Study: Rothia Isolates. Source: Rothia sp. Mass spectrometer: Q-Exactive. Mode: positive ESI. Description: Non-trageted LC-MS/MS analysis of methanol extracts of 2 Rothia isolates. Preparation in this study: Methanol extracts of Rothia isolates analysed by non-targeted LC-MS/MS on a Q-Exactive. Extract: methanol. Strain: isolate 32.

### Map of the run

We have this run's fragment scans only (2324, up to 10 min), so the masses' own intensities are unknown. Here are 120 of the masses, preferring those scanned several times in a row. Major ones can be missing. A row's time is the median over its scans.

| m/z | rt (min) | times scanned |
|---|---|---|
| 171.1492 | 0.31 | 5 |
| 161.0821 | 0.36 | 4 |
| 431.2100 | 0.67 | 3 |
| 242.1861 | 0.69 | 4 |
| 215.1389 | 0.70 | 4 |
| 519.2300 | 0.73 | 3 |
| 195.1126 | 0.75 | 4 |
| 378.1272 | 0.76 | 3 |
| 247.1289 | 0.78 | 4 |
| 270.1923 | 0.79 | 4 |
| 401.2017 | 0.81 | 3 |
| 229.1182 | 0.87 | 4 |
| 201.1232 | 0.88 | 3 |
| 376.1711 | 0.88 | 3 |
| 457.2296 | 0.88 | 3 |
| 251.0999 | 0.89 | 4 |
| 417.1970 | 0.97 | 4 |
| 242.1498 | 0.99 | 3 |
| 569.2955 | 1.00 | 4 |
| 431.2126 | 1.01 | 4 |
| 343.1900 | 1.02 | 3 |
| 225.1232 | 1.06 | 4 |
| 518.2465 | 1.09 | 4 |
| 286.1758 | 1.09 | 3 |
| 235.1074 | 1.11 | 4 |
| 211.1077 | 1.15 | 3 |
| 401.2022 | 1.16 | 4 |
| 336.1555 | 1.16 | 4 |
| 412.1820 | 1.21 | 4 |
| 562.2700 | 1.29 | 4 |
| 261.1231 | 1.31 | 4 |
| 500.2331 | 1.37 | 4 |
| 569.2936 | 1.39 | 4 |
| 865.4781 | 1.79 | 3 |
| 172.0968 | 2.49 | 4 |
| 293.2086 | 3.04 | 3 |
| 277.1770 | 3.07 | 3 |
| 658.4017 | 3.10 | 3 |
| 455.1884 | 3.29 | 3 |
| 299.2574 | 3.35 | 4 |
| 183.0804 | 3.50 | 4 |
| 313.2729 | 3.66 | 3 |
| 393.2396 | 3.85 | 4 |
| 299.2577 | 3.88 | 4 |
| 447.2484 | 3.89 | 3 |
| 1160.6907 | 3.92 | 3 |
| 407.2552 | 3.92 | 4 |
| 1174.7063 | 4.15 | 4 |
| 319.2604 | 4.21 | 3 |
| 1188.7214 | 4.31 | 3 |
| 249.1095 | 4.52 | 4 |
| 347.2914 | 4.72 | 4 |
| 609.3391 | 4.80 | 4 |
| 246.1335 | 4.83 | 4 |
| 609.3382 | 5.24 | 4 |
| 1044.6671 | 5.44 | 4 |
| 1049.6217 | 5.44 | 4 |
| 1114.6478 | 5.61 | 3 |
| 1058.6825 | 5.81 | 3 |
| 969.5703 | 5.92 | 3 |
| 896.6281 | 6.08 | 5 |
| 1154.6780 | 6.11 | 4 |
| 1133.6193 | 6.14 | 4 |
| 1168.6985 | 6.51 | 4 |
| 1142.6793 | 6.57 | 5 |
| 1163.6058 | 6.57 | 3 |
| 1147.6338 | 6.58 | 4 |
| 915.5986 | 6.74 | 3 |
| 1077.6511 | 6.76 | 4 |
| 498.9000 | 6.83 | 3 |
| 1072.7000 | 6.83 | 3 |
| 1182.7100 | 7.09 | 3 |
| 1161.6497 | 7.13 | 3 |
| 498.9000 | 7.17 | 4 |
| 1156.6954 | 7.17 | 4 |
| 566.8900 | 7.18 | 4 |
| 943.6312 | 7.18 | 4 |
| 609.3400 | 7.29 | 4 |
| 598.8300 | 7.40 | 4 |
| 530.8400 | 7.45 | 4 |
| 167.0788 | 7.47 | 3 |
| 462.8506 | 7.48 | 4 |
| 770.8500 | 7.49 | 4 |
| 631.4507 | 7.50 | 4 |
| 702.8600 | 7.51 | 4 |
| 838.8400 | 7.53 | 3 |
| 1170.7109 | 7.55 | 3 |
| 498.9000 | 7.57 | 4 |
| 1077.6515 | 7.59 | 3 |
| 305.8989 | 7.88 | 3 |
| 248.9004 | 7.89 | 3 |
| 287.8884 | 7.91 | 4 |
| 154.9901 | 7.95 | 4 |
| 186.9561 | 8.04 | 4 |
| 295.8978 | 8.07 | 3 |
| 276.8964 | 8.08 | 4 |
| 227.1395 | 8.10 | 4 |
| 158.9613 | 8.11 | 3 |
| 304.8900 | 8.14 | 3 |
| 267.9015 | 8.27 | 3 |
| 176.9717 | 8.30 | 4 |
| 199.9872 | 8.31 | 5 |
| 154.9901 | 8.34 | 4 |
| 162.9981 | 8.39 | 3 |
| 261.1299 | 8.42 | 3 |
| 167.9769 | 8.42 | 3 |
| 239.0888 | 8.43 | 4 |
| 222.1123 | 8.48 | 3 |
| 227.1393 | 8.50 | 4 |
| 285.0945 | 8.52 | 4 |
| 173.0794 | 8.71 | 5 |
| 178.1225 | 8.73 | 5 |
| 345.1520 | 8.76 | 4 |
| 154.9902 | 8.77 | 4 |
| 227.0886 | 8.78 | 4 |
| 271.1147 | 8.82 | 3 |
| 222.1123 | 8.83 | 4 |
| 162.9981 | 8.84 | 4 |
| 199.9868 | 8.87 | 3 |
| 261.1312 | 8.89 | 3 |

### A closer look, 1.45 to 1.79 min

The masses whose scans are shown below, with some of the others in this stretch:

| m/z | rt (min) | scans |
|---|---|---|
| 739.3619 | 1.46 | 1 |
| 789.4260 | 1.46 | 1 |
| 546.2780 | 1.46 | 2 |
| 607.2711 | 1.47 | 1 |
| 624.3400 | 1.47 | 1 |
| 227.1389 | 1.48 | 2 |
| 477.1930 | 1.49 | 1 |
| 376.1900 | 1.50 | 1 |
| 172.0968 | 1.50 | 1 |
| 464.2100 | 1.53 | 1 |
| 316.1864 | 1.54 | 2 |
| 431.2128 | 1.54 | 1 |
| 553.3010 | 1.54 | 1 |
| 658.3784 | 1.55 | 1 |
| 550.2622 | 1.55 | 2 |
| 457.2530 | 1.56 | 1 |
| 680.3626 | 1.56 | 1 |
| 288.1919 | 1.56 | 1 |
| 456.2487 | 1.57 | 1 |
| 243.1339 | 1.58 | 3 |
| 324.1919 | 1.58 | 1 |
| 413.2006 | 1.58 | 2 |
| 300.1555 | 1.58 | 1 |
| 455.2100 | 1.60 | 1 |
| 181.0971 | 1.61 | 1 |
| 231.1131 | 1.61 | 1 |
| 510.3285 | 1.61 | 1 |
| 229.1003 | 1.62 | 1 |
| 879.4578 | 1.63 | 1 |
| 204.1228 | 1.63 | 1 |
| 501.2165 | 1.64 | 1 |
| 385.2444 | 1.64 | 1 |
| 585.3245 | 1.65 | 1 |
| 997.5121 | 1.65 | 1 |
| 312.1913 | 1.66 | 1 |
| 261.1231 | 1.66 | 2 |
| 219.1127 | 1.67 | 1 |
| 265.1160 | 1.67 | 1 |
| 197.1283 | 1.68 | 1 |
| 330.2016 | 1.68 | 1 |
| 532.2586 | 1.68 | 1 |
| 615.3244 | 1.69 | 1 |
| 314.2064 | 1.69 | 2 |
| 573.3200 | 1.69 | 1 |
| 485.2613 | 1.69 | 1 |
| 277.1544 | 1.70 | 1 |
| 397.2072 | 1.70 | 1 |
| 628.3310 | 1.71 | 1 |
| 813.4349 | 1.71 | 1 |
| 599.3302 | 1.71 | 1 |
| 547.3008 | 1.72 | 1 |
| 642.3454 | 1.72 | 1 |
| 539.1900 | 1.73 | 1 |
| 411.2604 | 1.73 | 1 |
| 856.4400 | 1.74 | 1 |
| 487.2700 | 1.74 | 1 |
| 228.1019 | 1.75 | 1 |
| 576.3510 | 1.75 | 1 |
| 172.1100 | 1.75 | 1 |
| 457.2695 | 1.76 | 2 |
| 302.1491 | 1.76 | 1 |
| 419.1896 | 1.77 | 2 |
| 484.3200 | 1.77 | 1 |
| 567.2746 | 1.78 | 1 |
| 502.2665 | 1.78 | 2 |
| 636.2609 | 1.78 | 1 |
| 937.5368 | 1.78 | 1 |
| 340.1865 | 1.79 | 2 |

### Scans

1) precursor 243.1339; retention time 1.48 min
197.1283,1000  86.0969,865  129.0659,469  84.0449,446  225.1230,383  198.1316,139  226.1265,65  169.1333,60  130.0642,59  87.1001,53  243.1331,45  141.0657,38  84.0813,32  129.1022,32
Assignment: Likely formula C11H18N2O4 ([M+H]+, ion C11H19N2O4+). Class: Carboxylic acids and derivatives.
Structure candidates for C11H18N2O4 [M+H]+, most likely first:
7% 3-(5-butan-2-yl-3,6-dioxopiperazin-2-yl)propanoic acid, CCC(C)C1NC(=O)C(CCC(=O)O)NC1=O
6% PyroglutamylIsoleucine, CCC(C)C(NC(=O)C1CCC(=O)N1)C(=O)O
5% Pyroglutamylleucine, CC(C)CC(NC(=O)C1CCC(=O)N1)C(=O)O
82% none of these
Annotated peaks:
243.1331: precursor
225.1230: C11H17N2O3+ (loss of H2O)
197.1283: C10H17N2O2+ (loss of CH2O2)
169.1333: C9H17N2O+ (loss of C2H2O3)
130.0642: C9H8N+
129.0659: C5H9N2O2+ (loss of C6H10O2)
86.0969: C5H12N+ (loss of C6H7NO4)
84.0449: C4H6NO+ (loss of C7H13NO3)

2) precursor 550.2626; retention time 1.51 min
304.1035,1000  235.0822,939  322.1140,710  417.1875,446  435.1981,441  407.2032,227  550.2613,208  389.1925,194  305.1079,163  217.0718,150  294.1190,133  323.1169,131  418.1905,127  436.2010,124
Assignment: Likely formula C24H35N7O8 ([M+H]+, ion C24H36N7O8+). Class: Polypeptides.
Annotated peaks:
550.2613: precursor
435.1981: C19H27N6O6+ (loss of C5H9NO2)
417.1875: C19H25N6O5+ (loss of C5H11NO3)
407.2032: C18H27N6O5+ (loss of C6H9NO3)
322.1140: C13H16N5O5+
235.0822: C10H11N4O3+
217.0718: C10H9N4O2+

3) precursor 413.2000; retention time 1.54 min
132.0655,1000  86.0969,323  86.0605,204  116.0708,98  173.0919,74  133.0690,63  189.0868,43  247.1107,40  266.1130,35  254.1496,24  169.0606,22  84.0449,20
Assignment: Low-mass fragments fit 173.0919 C7H13N2O3+, 132.0655 C5H10NO3+, 116.0708 C5H10NO2+, 86.0969 C5H12N+, 86.0605 C4H8NO+. Commonly read as 86.0969 (leucine or isoleucine immonium), though other structures fit.

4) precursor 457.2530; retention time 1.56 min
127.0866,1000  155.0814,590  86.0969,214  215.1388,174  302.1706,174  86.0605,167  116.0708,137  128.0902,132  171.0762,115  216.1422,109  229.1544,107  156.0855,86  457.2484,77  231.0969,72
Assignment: Low-mass fragments fit 171.0762 C7H11N2O3+, 155.0814 C7H11N2O2+, 127.0866 C6H11N2O+, 116.0708 C5H10NO2+, 86.0969 C5H12N+, 86.0605 C4H8NO+. Commonly read as 86.0969 (leucine or isoleucine immonium), though other structures fit.

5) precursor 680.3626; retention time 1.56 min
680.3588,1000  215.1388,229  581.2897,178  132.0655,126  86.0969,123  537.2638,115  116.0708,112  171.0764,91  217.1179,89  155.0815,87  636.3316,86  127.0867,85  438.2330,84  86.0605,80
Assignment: Low-mass fragments fit 171.0764 C7H11N2O3+, 155.0815 C7H11N2O2+, 132.0655 C5H10NO3+, 127.0867 C6H11N2O+, 116.0708 C5H10NO2+, 86.0969 C5H12N+, 86.0605 C4H8NO+. Commonly read as 86.0969 (leucine or isoleucine immonium), though other structures fit.

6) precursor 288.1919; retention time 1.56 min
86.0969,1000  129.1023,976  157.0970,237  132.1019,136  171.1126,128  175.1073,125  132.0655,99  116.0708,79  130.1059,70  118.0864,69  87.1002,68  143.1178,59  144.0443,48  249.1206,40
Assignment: Likely formula C13H25N3O4 ([M+H]+, ion C13H26N3O4+).
Structure candidates for C13H25N3O4 [M+H]+, most likely first:
10% Gly-Val-Leu, CC(C)CC(NC(=O)C(NC(=O)CN)C(C)C)C(=O)O
8% Gly-Leu-Val, CC(C)CC(NC(=O)CN)C(=O)NC(C(=O)O)C(C)C
7% Leu-Gly-Val, CC(C)CC(N)C(=O)NCC(=O)NC(C(=O)O)C(C)C
6% Gly-Ile-Val, CCC(C)C(NC(=O)CN)C(=O)NC(C(=O)O)C(C)C
5% Gly-Val-Ile, CCC(C)C(NC(=O)C(NC(=O)CN)C(C)C)C(=O)O
64% none of these
Annotated peaks:
175.1073: C7H15N2O3+ (loss of C6H11NO)
171.1126: C8H15N2O2+ (loss of C5H11NO2)
157.0970: C7H13N2O2+ (loss of C6H13NO2)
144.0443: C9H6NO+
143.1178: C7H15N2O+ (loss of C6H11NO3)
132.1019: C6H14NO2+ (loss of C7H12N2O2)
132.0655: C5H10NO3+ (loss of C8H16N2O)
129.1023: C6H13N2O+ (loss of C7H13NO3)
118.0864: C5H12NO2+ (loss of C8H14N2O2)
116.0708: C5H10NO2+ (loss of C8H16N2O2)
86.0969: C5H12N+

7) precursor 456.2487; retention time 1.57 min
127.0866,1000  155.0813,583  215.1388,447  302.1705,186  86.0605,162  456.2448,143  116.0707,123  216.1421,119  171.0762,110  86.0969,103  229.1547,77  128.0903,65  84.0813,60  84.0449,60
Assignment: The ion is best explained as C25H34N3O5+.
Annotated peaks:
456.2448: precursor
302.1705: C13H24N3O5+ (loss of C12H10)
229.1547: C11H21N2O3+
215.1388: C10H19N2O3+
171.0762: C7H11N2O3+
155.0813: C7H11N2O2+
127.0866: C6H11N2O+
116.0707: C5H10NO2+
86.0969: C5H12N+
86.0605: C4H8NO+
84.0813: C5H10N+
84.0449: C4H6NO+

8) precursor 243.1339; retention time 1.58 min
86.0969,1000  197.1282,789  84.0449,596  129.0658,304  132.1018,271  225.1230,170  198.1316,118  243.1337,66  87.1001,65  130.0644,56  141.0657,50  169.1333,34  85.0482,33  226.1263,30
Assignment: Level 3: related to the [M+H]+ ion of Pyroglutamylvaline, CC(C)C(NC(=O)C1CCC(=O)N1)C(=O)O, with +CH2 (+14.0157 Da). That gives C11H18N2O4 ([M+H]+). Most simply one more CH2 (methylated form or homolog), position undetermined. The formula is firmer than the structure.
Annotated peaks:
243.1337: precursor
225.1230: C11H17N2O3+ (loss of H2O)
197.1282: C10H17N2O2+ (loss of CH2O2)
169.1333: C9H17N2O+ (loss of C2H2O3)
132.1018: C6H14NO2+ (loss of C5H5NO2)
129.0658: C5H9N2O2+ (loss of C6H10O2)
86.0969: C5H12N+ (loss of C6H7NO4)
84.0449: C4H6NO+ (loss of C7H13NO3)

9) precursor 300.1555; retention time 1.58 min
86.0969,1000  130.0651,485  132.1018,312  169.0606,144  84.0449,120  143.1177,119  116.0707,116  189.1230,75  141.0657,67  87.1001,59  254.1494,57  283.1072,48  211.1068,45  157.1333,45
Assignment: Likely formula C13H21N3O5 ([M+H]+, ion C13H22N3O5+).
Structure candidates for C13H21N3O5 [M+H]+, most likely first:
13% CCC(C)C(NC(=O)CNC(=O)C1CCC(=O)N1)C(=O)O (in silico)
87% none of these
Annotated peaks:
254.1494: C12H20N3O3+ (loss of CH2O2)
211.1068: C10H15N2O3+ (loss of C3H7NO2)
189.1230: C8H17N2O3+ (loss of C5H5NO2)
169.0606: C7H9N2O3+ (loss of C6H13NO2)
157.1333: C8H17N2O+ (loss of C5H5NO4)
143.1177: C7H15N2O+ (loss of C6H7NO4)
141.0657: C6H9N2O2+ (loss of C7H13NO3)
132.1018: C6H14NO2+ (loss of C7H8N2O3)
130.0651: C9H8N+
116.0707: C5H10NO2+ (loss of C8H12N2O3)
86.0969: C5H12N+
84.0449: C4H6NO+

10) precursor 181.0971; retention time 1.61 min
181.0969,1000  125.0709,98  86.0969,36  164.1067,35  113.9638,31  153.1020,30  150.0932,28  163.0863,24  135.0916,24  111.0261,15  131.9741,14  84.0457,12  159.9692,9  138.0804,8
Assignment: The ion is C9H13N2O2+. May be an in-source fragment.
Annotated peaks:
181.0969: precursor
163.0863: C9H11N2O+ (loss of H2O)
153.1020: C8H13N2O+ (loss of CO)
135.0916: C8H11N2+ (loss of CH2O2)
125.0709: C6H9N2O+ (loss of C3H4O)

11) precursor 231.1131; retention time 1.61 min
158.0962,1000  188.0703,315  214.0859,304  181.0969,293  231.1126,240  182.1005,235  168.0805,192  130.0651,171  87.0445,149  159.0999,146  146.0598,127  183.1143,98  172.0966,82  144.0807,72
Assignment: Formula C13H14N2O2, ion [M+H]+. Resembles Tetrahydroharman-3-carboxylic acid (CC1NC(C(=O)O)Cc2c1[nH]c1ccccc21) but not peak for peak; possibly an isomer. (Alkaloids and derivatives > Harmala alkaloids).
Annotated peaks:
231.1126: precursor
214.0859: C13H12NO2+ (loss of NH3)
188.0703: C11H10NO2+ (loss of C2H5N)
168.0805: C12H10N+ (loss of CH5NO2)
158.0962: C11H12N+ (loss of C2H3NO2)
146.0598: C9H8NO+ (loss of C4H7NO)
144.0807: C10H10N+ (loss of C3H5NO2)
130.0651: C9H8N+ (loss of C4H7NO2)

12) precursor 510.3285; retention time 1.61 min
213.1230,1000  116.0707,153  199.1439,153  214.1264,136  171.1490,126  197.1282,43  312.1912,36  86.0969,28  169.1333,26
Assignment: Likely CC(C)C(N)C(=O)NC(C(=O)NC(C(=O)N1CCCC1C(=O)N1CCCC1C(=O)O)C(C)C)C(C)C or a close isomer (C25H43N5O6, [M+H]+). Class: Polypeptides.
Annotated peaks:
213.1230: C10H17N2O3+
199.1439: C10H19N2O2+
197.1282: C10H17N2O2+
171.1490: C9H19N2O+
116.0707: C5H10NO2+

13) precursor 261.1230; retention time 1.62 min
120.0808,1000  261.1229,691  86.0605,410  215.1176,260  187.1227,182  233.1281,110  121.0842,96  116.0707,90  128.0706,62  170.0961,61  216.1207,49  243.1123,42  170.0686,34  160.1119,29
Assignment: [M+H]+ of C14H16N2O3. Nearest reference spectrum cyclo(-L-Phe-D-6-Hyp), O=C1C(Cc2ccccc2)NC(=O)C2(O)CCCN12; the fit is partial, so an isomer is as likely. Belongs to Carboxylic acids and derivatives.
Annotated peaks:
261.1229: precursor
215.1176: C13H15N2O+ (loss of CH2O2)
187.1227: C12H15N2+ (loss of C2H2O3)
170.0961: C12H12N+ (loss of C2H5NO3)
160.1119: C11H14N+ (loss of C3H3NO3)
120.0808: C8H10N+ (loss of C6H7NO3)
86.0605: C4H8NO+ (loss of C10H9NO2)

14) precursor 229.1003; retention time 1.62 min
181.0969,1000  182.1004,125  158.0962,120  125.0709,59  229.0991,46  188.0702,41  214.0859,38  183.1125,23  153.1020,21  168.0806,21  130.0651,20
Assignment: [M+H]+ of C10H16N2O2S; a weak lead is cyclo(methionylpropyl), CSCCC1NC(=O)C2CCCN2C1=O or something close to it. Class: Carboxylic acids and derivatives.
Annotated peaks:
229.0991: precursor
181.0969: C9H13N2O2+ (loss of CH4S)
125.0709: C6H9N2O+ (loss of C4H8OS)

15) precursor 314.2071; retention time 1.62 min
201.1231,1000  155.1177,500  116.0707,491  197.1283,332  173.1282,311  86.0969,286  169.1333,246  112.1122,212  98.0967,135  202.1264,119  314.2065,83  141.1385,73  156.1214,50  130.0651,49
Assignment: The ion is C15H28N3O4+. Class: Carboxylic acids and derivatives.
Annotated peaks:
314.2065: precursor
201.1231: C9H17N2O3+ (loss of C6H11NO)
197.1283: C10H17N2O2+ (loss of C5H11NO2)
173.1282: C8H17N2O2+ (loss of C7H11NO2)
169.1333: C9H17N2O+ (loss of C6H11NO3)
155.1177: C8H15N2O+ (loss of C7H13NO3)
141.1385: C8H17N2+ (loss of C7H11NO4)
130.0651: C9H8N+
116.0707: C5H10NO2+ (loss of C10H18N2O2)
112.1122: C7H14N+
98.0967: C6H12N+
86.0969: C5H12N+

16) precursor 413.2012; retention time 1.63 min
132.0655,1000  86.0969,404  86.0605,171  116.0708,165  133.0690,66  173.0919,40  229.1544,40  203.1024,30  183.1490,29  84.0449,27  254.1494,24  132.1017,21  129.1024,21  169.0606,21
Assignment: Low-mass fragments fit 132.0655 C5H10NO3+, 116.0708 C5H10NO2+, 86.0969 C5H12N+, 86.0605 C4H8NO+. Commonly read as 86.0969 (leucine or isoleucine immonium), though other structures fit.

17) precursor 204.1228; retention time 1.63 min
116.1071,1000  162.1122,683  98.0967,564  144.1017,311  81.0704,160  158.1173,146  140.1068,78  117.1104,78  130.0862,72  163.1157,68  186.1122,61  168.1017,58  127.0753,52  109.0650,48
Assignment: The ion is C9H18NO4+. Class: Carboxylic acids and derivatives.
Annotated peaks:
186.1122: C9H16NO3+ (loss of H2O)
168.1017: C9H14NO2+ (loss of 2 H2O)
162.1122: C7H16NO3+ (loss of C2H2O)
158.1173: C8H16NO2+ (loss of CH2O2)
144.1017: C7H14NO2+ (loss of C2H4O2)
140.1068: C8H14NO+ (loss of CH2O2 + H2O)
130.0862: C6H12NO2+ (loss of C3H6O2)
127.0753: C7H11O2+ (loss of C2H7NO2)
116.1071: C6H14NO+ (loss of C3H4O3)
109.0650: C7H9O+
98.0967: C6H12N+ (loss of C3H6O4)
81.0704: C6H9+ (loss of C3H9NO4)

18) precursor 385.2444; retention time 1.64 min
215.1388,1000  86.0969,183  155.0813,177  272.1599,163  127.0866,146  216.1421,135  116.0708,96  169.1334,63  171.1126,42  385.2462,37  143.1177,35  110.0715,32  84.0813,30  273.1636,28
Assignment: Likely formula C18H32N4O5 ([M+H]+, ion C18H33N4O5+). Class: Polypeptides.
Structure candidates for C18H32N4O5 [M+H]+, most likely first:
11% CCC(C)C(N)C(=O)NCC(=O)N1CCCC1C(=O)NC(C(=O)O)C(C)C (in silico)
11% CC(C)CC(N)C(=O)NCC(=O)N1CCCC1C(=O)NC(C(=O)O)C(C)C (in silico)
78% none of these
Annotated peaks:
385.2462: precursor
272.1599: C12H22N3O4+ (loss of C6H11NO)
215.1388: C10H19N2O3+ (loss of C8H14N2O2)
171.1126: C8H15N2O2+
169.1334: C9H17N2O+
155.0813: C7H11N2O2+
127.0866: C6H11N2O+
116.0708: C5H10NO2+
86.0969: C5H12N+

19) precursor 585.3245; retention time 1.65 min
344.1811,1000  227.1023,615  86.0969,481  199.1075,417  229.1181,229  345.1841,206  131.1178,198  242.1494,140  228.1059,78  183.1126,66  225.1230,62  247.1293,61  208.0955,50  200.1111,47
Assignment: Likely formula C26H44N6O9 ([M+H]+, ion C26H45N6O9+). Class: Carboxylic acids and derivatives.
Structure candidates for C26H44N6O9 [M+H]+, most likely first:
11% CC(C)CC(N)C(=O)NC(CCC(N)=O)C(=O)N1CCCC1C(=O)NC(CCC(=O)O)C(=O)NC(C(=O)O)C(C)C (in silico)
7% CCC(C)C(N)C(=O)NC(CCC(N)=O)C(=O)N1CCCC1C(=O)NC(CCC(=O)O)C(=O)NC(C(=O)O)C(C)C (in silico)
82% none of these
Annotated peaks:
344.1811: C15H26N3O6+
242.1494: C11H20N3O3+
229.1181: C10H17N2O4+
227.1023: C10H15N2O4+
225.1230: C11H17N2O3+
199.1075: C9H15N2O3+
183.1126: C9H15N2O2+
131.1178: C6H15N2O+
86.0969: C5H12N+

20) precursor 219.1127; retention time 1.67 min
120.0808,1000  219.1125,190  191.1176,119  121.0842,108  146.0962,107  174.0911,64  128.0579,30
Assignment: The ion is C12H15N2O2+. Class: Carboxylic acids and derivatives.
Structure candidates for C12H14N2O2 [M+H]+, most likely first:
46% Cyclo(L-Phe-Ala), CC1NC(=O)C(Cc2ccccc2)NC1=O
54% none of these
Annotated peaks:
219.1125: precursor
191.1176: C11H15N2O+ (loss of CO)
174.0911: C11H12NO+ (loss of CH3NO)
146.0962: C10H12N+ (loss of C2H3NO2)
120.0808: C8H10N+ (loss of C4H5NO2)

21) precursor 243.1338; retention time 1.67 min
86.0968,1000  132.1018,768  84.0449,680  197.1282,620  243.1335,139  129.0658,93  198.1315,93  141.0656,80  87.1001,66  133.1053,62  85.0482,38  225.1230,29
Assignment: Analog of Pyroglutamylvaline (CC(C)C(NC(=O)C1CCC(=O)N1)C(=O)O); mass difference +14.0157, +CH2. Formula C11H18N2O4, [M+H]+. Likely change: one more CH2 (methylated form or homolog). The scaffold is a hypothesis.
Annotated peaks:
243.1335: precursor
225.1230: C11H17N2O3+ (loss of H2O)
197.1282: C10H17N2O2+ (loss of CH2O2)
132.1018: C6H14NO2+ (loss of C5H5NO2)
129.0658: C5H9N2O2+ (loss of C6H10O2)
86.0968: C5H12N+ (loss of C6H7NO4)
84.0449: C4H6NO+ (loss of C7H13NO3)

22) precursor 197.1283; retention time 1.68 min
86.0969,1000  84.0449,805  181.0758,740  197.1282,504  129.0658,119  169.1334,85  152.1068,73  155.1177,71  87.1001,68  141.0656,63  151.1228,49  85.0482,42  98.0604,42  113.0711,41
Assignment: The ion is C10H17N2O2+. Class: Carboxylic acids and derivatives. May be an in-source fragment.
Annotated peaks:
197.1282: precursor
169.1334: C9H17N2O+ (loss of CO)
155.1177: C8H15N2O+ (loss of C2H2O)
152.1068: C9H14NO+ (loss of CH3NO)
151.1228: C9H15N2+ (loss of CH2O2)
141.0656: C6H9N2O2+ (loss of C4H8)
129.0658: C5H9N2O2+ (loss of C5H8)
113.0711: C5H9N2O+ (loss of C5H8O)
98.0604: C5H8NO+ (loss of C5H9NO)
86.0969: C5H12N+ (loss of C5H5NO2)
84.0449: C4H6NO+ (loss of C6H11NO)

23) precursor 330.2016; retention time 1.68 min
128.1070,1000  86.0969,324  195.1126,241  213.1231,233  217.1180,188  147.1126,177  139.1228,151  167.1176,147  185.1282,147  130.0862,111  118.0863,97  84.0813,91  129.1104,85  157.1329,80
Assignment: Tentative composition C15H28N3O5+.
Annotated peaks:
217.1180: C9H17N2O4+ (loss of C6H11NO)
213.1231: C10H17N2O3+ (loss of C5H11NO2)
195.1126: C10H15N2O2+ (loss of C5H13NO3)
185.1282: C9H17N2O2+ (loss of C6H11NO3)
167.1176: C9H15N2O+ (loss of C6H13NO4)
157.1329: C8H17N2O+ (loss of C7H11NO4)
147.1126: C6H15N2O2+ (loss of C9H13NO3)
139.1228: C8H15N2+ (loss of C7H13NO5)
130.0862: C6H12NO2+
128.1070: C7H14NO+
118.0863: C5H12NO2+
86.0969: C5H12N+
84.0813: C5H10N+

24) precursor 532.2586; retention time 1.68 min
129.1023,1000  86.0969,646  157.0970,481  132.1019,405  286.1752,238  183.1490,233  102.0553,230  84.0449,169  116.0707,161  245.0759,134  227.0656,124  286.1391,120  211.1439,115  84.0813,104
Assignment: Likely formula C22H37N5O10 ([M+H]+, ion C22H38N5O10+). Class: Carboxylic acids and derivatives.
Structure candidates for C22H37N5O10 [M+H]+, most likely first:
17% CC(C)CC(NC(=O)C(CC(=O)O)NC(=O)C(CCC(=O)O)NC(=O)C(NC(=O)CN)C(C)C)C(=O)O (in silico)
83% none of these
Annotated peaks:
286.1752: C13H24N3O4+
286.1391: C12H20N3O5+
245.0759: C9H13N2O6+
227.0656: C9H11N2O5+
211.1439: C11H19N2O2+
183.1490: C10H19N2O+
157.0970: C7H13N2O2+
132.1019: C6H14NO2+
129.1023: C6H13N2O+
116.0707: C5H10NO2+
102.0553: C4H8NO2+
86.0969: C5H12N+
84.0813: C5H10N+
84.0449: C4H6NO+

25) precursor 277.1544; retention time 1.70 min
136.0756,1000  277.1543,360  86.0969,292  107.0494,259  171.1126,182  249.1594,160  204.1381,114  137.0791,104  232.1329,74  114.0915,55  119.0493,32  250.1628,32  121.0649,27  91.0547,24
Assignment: [M+H]+, C15H20N2O3, CC(C)CC1NC(=O)C(Cc2ccc(O)cc2)NC1=O, Cyclo(Tyr-Leu) [level 2] Stereochemistry is not determined. Class: Carboxylic acids and derivatives.
Annotated peaks:
277.1543: precursor
249.1594: C14H21N2O2+ (loss of CO)
232.1329: C14H18NO2+ (loss of CH3NO)
204.1381: C13H18NO+ (loss of C2H3NO2)
171.1126: C8H15N2O2+ (loss of C7H6O)
136.0756: C8H10NO+ (loss of C7H11NO2)
121.0649: C8H9O+ (loss of C7H12N2O2)
119.0493: C8H7O+ (loss of C7H14N2O2)
114.0915: C6H12NO+ (loss of C9H9NO2)
107.0494: C7H7O+ (loss of C8H14N2O2)
91.0547: C7H7+ (loss of C8H14N2O3)
86.0969: C5H12N+ (loss of C10H9NO3)

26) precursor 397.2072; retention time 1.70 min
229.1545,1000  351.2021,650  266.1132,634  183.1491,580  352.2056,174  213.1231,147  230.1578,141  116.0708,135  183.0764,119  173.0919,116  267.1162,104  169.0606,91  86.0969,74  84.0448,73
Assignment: Likely formula C18H28N4O6 ([M+H]+, ion C18H29N4O6+). Class: Polypeptides.
Structure candidates for C18H28N4O6 [M+H]+, most likely first:
18% CCC(C)C(NC(=O)C1CCCN1C(=O)CNC(=O)C1CCC(=O)N1)C(=O)O (in silico)
5% CC(C)CC(NC(=O)C1CCCN1C(=O)CNC(=O)C1CCC(=O)N1)C(=O)O (in silico)
77% none of these
Annotated peaks:
351.2021: C17H27N4O4+ (loss of CH2O2)
266.1132: C12H16N3O4+ (loss of C6H13NO2)
229.1545: C11H21N2O3+ (loss of C7H8N2O3)
213.1231: C10H17N2O3+ (loss of C8H12N2O3)
183.1491: C10H19N2O+
183.0764: C8H11N2O3+
173.0919: C7H13N2O3+
169.0606: C7H9N2O3+
116.0708: C5H10NO2+
86.0969: C5H12N+
84.0448: C4H6NO+

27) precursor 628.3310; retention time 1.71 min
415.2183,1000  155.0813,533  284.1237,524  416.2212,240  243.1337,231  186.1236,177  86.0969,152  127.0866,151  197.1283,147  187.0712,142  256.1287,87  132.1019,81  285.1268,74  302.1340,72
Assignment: Likely formula C27H45N7O10 ([M+H]+, ion C27H46N7O10+).
Structure candidates for C27H45N7O10 [M+H]+, most likely first:
8% CCC(C)C(NC(=O)C(CCC(=O)O)NC(=O)CNC(=O)C1CCCN1C(=O)C(NC(=O)C(N)CC(N)=O)C(C)C)C(=O)O (in silico)
3% CC(C)CC(NC(=O)C(CCC(=O)O)NC(=O)CNC(=O)C1CCCN1C(=O)C(NC(=O)C(N)CC(N)=O)C(C)C)C(=O)O (in silico)
89% none of these
Annotated peaks:
415.2183: C18H31N4O7+
302.1340: C12H20N3O6+
284.1237: C12H18N3O5+
256.1287: C11H18N3O4+
243.1337: C11H19N2O4+
197.1283: C10H17N2O2+
187.0712: C7H11N2O4+
186.1236: C8H16N3O2+
155.0813: C7H11N2O2+
132.1019: C6H14NO2+
127.0866: C6H11N2O+
86.0969: C5H12N+

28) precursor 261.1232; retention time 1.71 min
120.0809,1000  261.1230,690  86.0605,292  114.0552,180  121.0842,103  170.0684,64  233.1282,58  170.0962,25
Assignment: Formula C14H16N2O3, ion [M+H]+. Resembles cyclo(Phe-4-Hyp) (O=C1NC(Cc2ccccc2)C(=O)N2CC(O)CC12) but not peak for peak; possibly an isomer. Ambiguous: cyclo(-L-Phe-D-6-Hyp) (O=C1C(Cc2ccccc2)NC(=O)C2(O)CCCN12) fits too. Class: Organic acids and derivatives > Carboxylic acids and derivatives.
Annotated peaks:
261.1230: precursor
233.1282: C13H17N2O2+ (loss of CO)
120.0809: C8H10N+ (loss of C6H7NO3)
114.0552: C5H8NO2+ (loss of C9H9NO)

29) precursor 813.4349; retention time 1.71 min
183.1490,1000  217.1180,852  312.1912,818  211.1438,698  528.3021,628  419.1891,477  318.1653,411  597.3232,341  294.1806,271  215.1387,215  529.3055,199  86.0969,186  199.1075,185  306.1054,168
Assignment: Likely formula C36H60N8O13 ([M+H]+, ion C36H61N8O13+).
Annotated peaks:
419.1891: C15H27N6O8+
318.1653: C13H24N3O6+
312.1912: C15H26N3O4+
294.1806: C15H24N3O3+
217.1180: C9H17N2O4+
215.1387: C10H19N2O3+
211.1438: C11H19N2O2+
199.1075: C9H15N2O3+
183.1490: C10H19N2O+
86.0969: C5H12N+

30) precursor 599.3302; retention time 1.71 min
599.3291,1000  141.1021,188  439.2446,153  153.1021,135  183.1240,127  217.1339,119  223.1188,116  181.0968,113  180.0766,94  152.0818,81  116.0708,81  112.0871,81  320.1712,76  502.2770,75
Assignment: Likely formula C29H42N8O6 ([M+H]+, ion C29H43N8O6+).
Annotated peaks:
599.3291: precursor
502.2770: C24H36N7O5+ (loss of C5H7NO)
439.2446: C23H31N6O3+ (loss of C6H12N2O3)
320.1712: C15H22N5O3+
223.1188: C10H15N4O2+
217.1339: C13H17N2O+
183.1240: C8H15N4O+
181.0968: C9H13N2O2+
180.0766: C8H10N3O2+
153.1021: C8H13N2O+
152.0818: C7H10N3O+
141.1021: C7H13N2O+
116.0708: C5H10NO2+
112.0871: C5H10N3+

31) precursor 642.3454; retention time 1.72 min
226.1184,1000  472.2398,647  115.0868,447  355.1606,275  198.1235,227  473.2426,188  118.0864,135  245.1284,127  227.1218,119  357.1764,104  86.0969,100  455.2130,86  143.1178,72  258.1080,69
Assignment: Likely formula C28H47N7O10 ([M+H]+, ion C28H48N7O10+). Class: Polypeptides.
Structure candidates for C28H47N7O10 [M+H]+, most likely first:
10% CCC(C)C(NC(=O)CN)C(=O)N1CCCC1C(=O)NC(CCC(N)=O)C(=O)NC(CCC(=O)O)C(=O)NC(C(=O)O)C(C)C (in silico)
90% none of these
Annotated peaks:
472.2398: C20H34N5O8+ (loss of C8H14N2O2)
455.2130: C20H31N4O8+ (loss of C8H17N3O2)
258.1080: C10H16N3O5+
245.1284: C14H17N2O2+
226.1184: C10H16N3O3+
198.1235: C9H16N3O2+
143.1178: C7H15N2O+
118.0864: C5H12NO2+
115.0868: C5H11N2O+
86.0969: C5H12N+

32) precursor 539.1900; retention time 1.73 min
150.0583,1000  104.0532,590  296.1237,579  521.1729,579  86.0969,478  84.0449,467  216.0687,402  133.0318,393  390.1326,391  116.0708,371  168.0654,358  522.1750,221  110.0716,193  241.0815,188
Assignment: Low-mass fragments fit 168.0654 C8H10NO3+, 116.0708 C5H10NO2+, 110.0716 C5H8N3+, 86.0969 C5H12N+, 84.0449 C4H6NO+. Commonly read as 110.0716 (histidine immonium), 86.0969 (leucine or isoleucine immonium), 84.0449 (glutamate or glutamine fragment), though other structures fit.

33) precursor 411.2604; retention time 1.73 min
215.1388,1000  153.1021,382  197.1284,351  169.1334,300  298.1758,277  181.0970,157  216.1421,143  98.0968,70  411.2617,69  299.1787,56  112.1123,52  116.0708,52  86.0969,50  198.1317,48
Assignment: Likely formula C20H34N4O5 ([M+H]+, ion C20H35N4O5+).
Annotated peaks:
411.2617: precursor
298.1758: C14H24N3O4+ (loss of C6H11NO)
215.1388: C10H19N2O3+ (loss of C10H16N2O2)
197.1284: C10H17N2O2+
181.0970: C9H13N2O2+
169.1334: C9H17N2O+
153.1021: C8H13N2O+
116.0708: C5H10NO2+
112.1123: C7H14N+
98.0968: C6H12N+
86.0969: C5H12N+

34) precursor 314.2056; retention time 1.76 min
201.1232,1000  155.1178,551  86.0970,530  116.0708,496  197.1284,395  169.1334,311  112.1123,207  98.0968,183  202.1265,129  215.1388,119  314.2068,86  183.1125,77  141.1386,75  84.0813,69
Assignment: The ion is C15H28N3O4+. Class: Carboxylic acids and derivatives. This scan alone may not settle the call.
Annotated peaks:
314.2068: precursor
215.1388: C10H19N2O3+ (loss of C5H9NO)
201.1232: C9H17N2O3+ (loss of C6H11NO)
197.1284: C10H17N2O2+ (loss of C5H11NO2)
183.1125: C9H15N2O2+ (loss of C6H13NO2)
169.1334: C9H17N2O+ (loss of C6H11NO3)
155.1178: C8H15N2O+ (loss of C7H13NO3)
141.1386: C8H17N2+ (loss of C7H11NO4)
116.0708: C5H10NO2+ (loss of C10H18N2O2)
112.1123: C7H14N+
98.0968: C6H12N+
86.0970: C5H12N+
84.0813: C5H10N+

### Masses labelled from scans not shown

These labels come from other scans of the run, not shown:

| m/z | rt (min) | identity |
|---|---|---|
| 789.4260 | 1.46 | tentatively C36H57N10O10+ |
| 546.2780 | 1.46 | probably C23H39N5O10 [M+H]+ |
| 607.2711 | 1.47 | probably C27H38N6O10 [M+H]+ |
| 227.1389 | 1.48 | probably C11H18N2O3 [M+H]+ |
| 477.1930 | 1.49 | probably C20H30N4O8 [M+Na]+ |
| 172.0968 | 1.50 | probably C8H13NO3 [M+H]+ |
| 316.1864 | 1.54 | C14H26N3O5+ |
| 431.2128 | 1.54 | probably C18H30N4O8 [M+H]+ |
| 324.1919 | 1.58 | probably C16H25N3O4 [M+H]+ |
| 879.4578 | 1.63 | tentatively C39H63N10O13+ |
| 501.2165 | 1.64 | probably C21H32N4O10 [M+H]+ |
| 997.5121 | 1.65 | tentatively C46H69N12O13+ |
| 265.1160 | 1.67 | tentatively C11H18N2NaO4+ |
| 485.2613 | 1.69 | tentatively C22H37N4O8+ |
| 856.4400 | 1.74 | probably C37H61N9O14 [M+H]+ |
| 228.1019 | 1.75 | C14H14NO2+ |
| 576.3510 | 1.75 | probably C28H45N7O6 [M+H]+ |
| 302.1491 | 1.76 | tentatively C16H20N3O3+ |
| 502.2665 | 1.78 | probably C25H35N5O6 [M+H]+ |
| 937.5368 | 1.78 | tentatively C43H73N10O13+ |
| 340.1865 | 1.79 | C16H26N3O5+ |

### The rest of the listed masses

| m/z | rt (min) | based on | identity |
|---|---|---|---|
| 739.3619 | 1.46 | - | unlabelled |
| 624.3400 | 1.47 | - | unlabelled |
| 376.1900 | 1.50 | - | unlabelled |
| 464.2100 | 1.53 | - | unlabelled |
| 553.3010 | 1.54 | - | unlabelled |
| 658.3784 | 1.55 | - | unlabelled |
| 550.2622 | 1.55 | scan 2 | probably C24H35N7O8 [M+H]+ |
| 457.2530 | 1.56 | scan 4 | unlabelled |
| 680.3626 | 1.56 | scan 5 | unlabelled |
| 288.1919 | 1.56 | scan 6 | probably C13H25N3O4 [M+H]+ |
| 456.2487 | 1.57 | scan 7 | C25H34N3O5+ |
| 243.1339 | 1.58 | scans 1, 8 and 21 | probably C11H18N2O4 [M+H]+ |
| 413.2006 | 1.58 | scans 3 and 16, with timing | probably [M+H-H2O]+ of the molecule that gives 431.2128 (C18H30N4O8) |
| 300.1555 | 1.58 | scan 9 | probably C13H21N3O5 [M+H]+ |
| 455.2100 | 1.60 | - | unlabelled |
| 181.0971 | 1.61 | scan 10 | C9H13N2O2+ |
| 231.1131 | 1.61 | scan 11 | tentatively Tetrahydroharman-3-carboxylic acid or an isomer, C13H14N2O2 [M+H]+ |
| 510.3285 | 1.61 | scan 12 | likely CC(C)C(N)C(=O)NC(C(=O)NC(C(=O)N1CCCC1C(=O)N1CCCC1C(=O)O)C(C)C)C(C)C or an isomer, C25H43N5O6 [M+H]+ |
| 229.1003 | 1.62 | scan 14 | tentatively cyclo(methionylpropyl) or an isomer, C10H16N2O2S [M+H]+ |
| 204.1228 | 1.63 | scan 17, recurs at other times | C9H18NO4+ (perhaps background, or a peak's tail) |
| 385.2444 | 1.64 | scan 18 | probably C18H32N4O5 [M+H]+ |
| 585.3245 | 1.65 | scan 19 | probably C26H44N6O9 [M+H]+ |
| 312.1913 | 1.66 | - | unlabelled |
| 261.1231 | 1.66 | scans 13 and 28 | tentatively cyclo(-L-Phe-D-6-Hyp) or an isomer, C14H16N2O3 [M+H]+ |
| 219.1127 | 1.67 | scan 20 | C12H15N2O2+ |
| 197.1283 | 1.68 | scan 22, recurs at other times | C10H17N2O2+ (perhaps background, or a peak's tail) |
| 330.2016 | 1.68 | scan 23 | tentatively C15H28N3O5+ |
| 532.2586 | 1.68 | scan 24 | probably C22H37N5O10 [M+H]+ |
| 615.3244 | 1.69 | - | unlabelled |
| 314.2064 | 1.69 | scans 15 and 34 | C15H28N3O4+ |
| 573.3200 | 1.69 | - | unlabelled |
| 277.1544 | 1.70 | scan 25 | putatively Cyclo(Tyr-Leu) or an isomer, C15H20N2O3 [M+H]+ |
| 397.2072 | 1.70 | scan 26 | probably C18H28N4O6 [M+H]+ |
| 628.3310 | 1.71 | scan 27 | probably C27H45N7O10 [M+H]+ |
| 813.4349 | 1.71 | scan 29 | probably C36H60N8O13 [M+H]+ |
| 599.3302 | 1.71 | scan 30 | probably C29H42N8O6 [M+H]+ |
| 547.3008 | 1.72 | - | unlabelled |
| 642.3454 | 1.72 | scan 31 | probably C28H47N7O10 [M+H]+ |
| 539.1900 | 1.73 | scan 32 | unlabelled |
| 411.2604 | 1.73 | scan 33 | probably C20H34N4O5 [M+H]+ |
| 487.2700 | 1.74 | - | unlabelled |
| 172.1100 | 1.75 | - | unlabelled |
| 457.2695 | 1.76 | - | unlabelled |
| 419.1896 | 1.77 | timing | probably [M+Na]+ of the molecule that gives 397.2072 (C18H28N4O6) |
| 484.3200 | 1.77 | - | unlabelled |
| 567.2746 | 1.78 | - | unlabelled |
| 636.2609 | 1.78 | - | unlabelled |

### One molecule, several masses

- At 1.54 min, 2 masses probably come from one molecule, C18H30N4O8: 431.2128 [M+H]+ and 413.2006 [M+H-H2O]+.
- At 1.70 min, 2 masses probably come from one molecule, C18H28N4O6: 397.2072 [M+H]+ and 419.1896 [M+Na]+.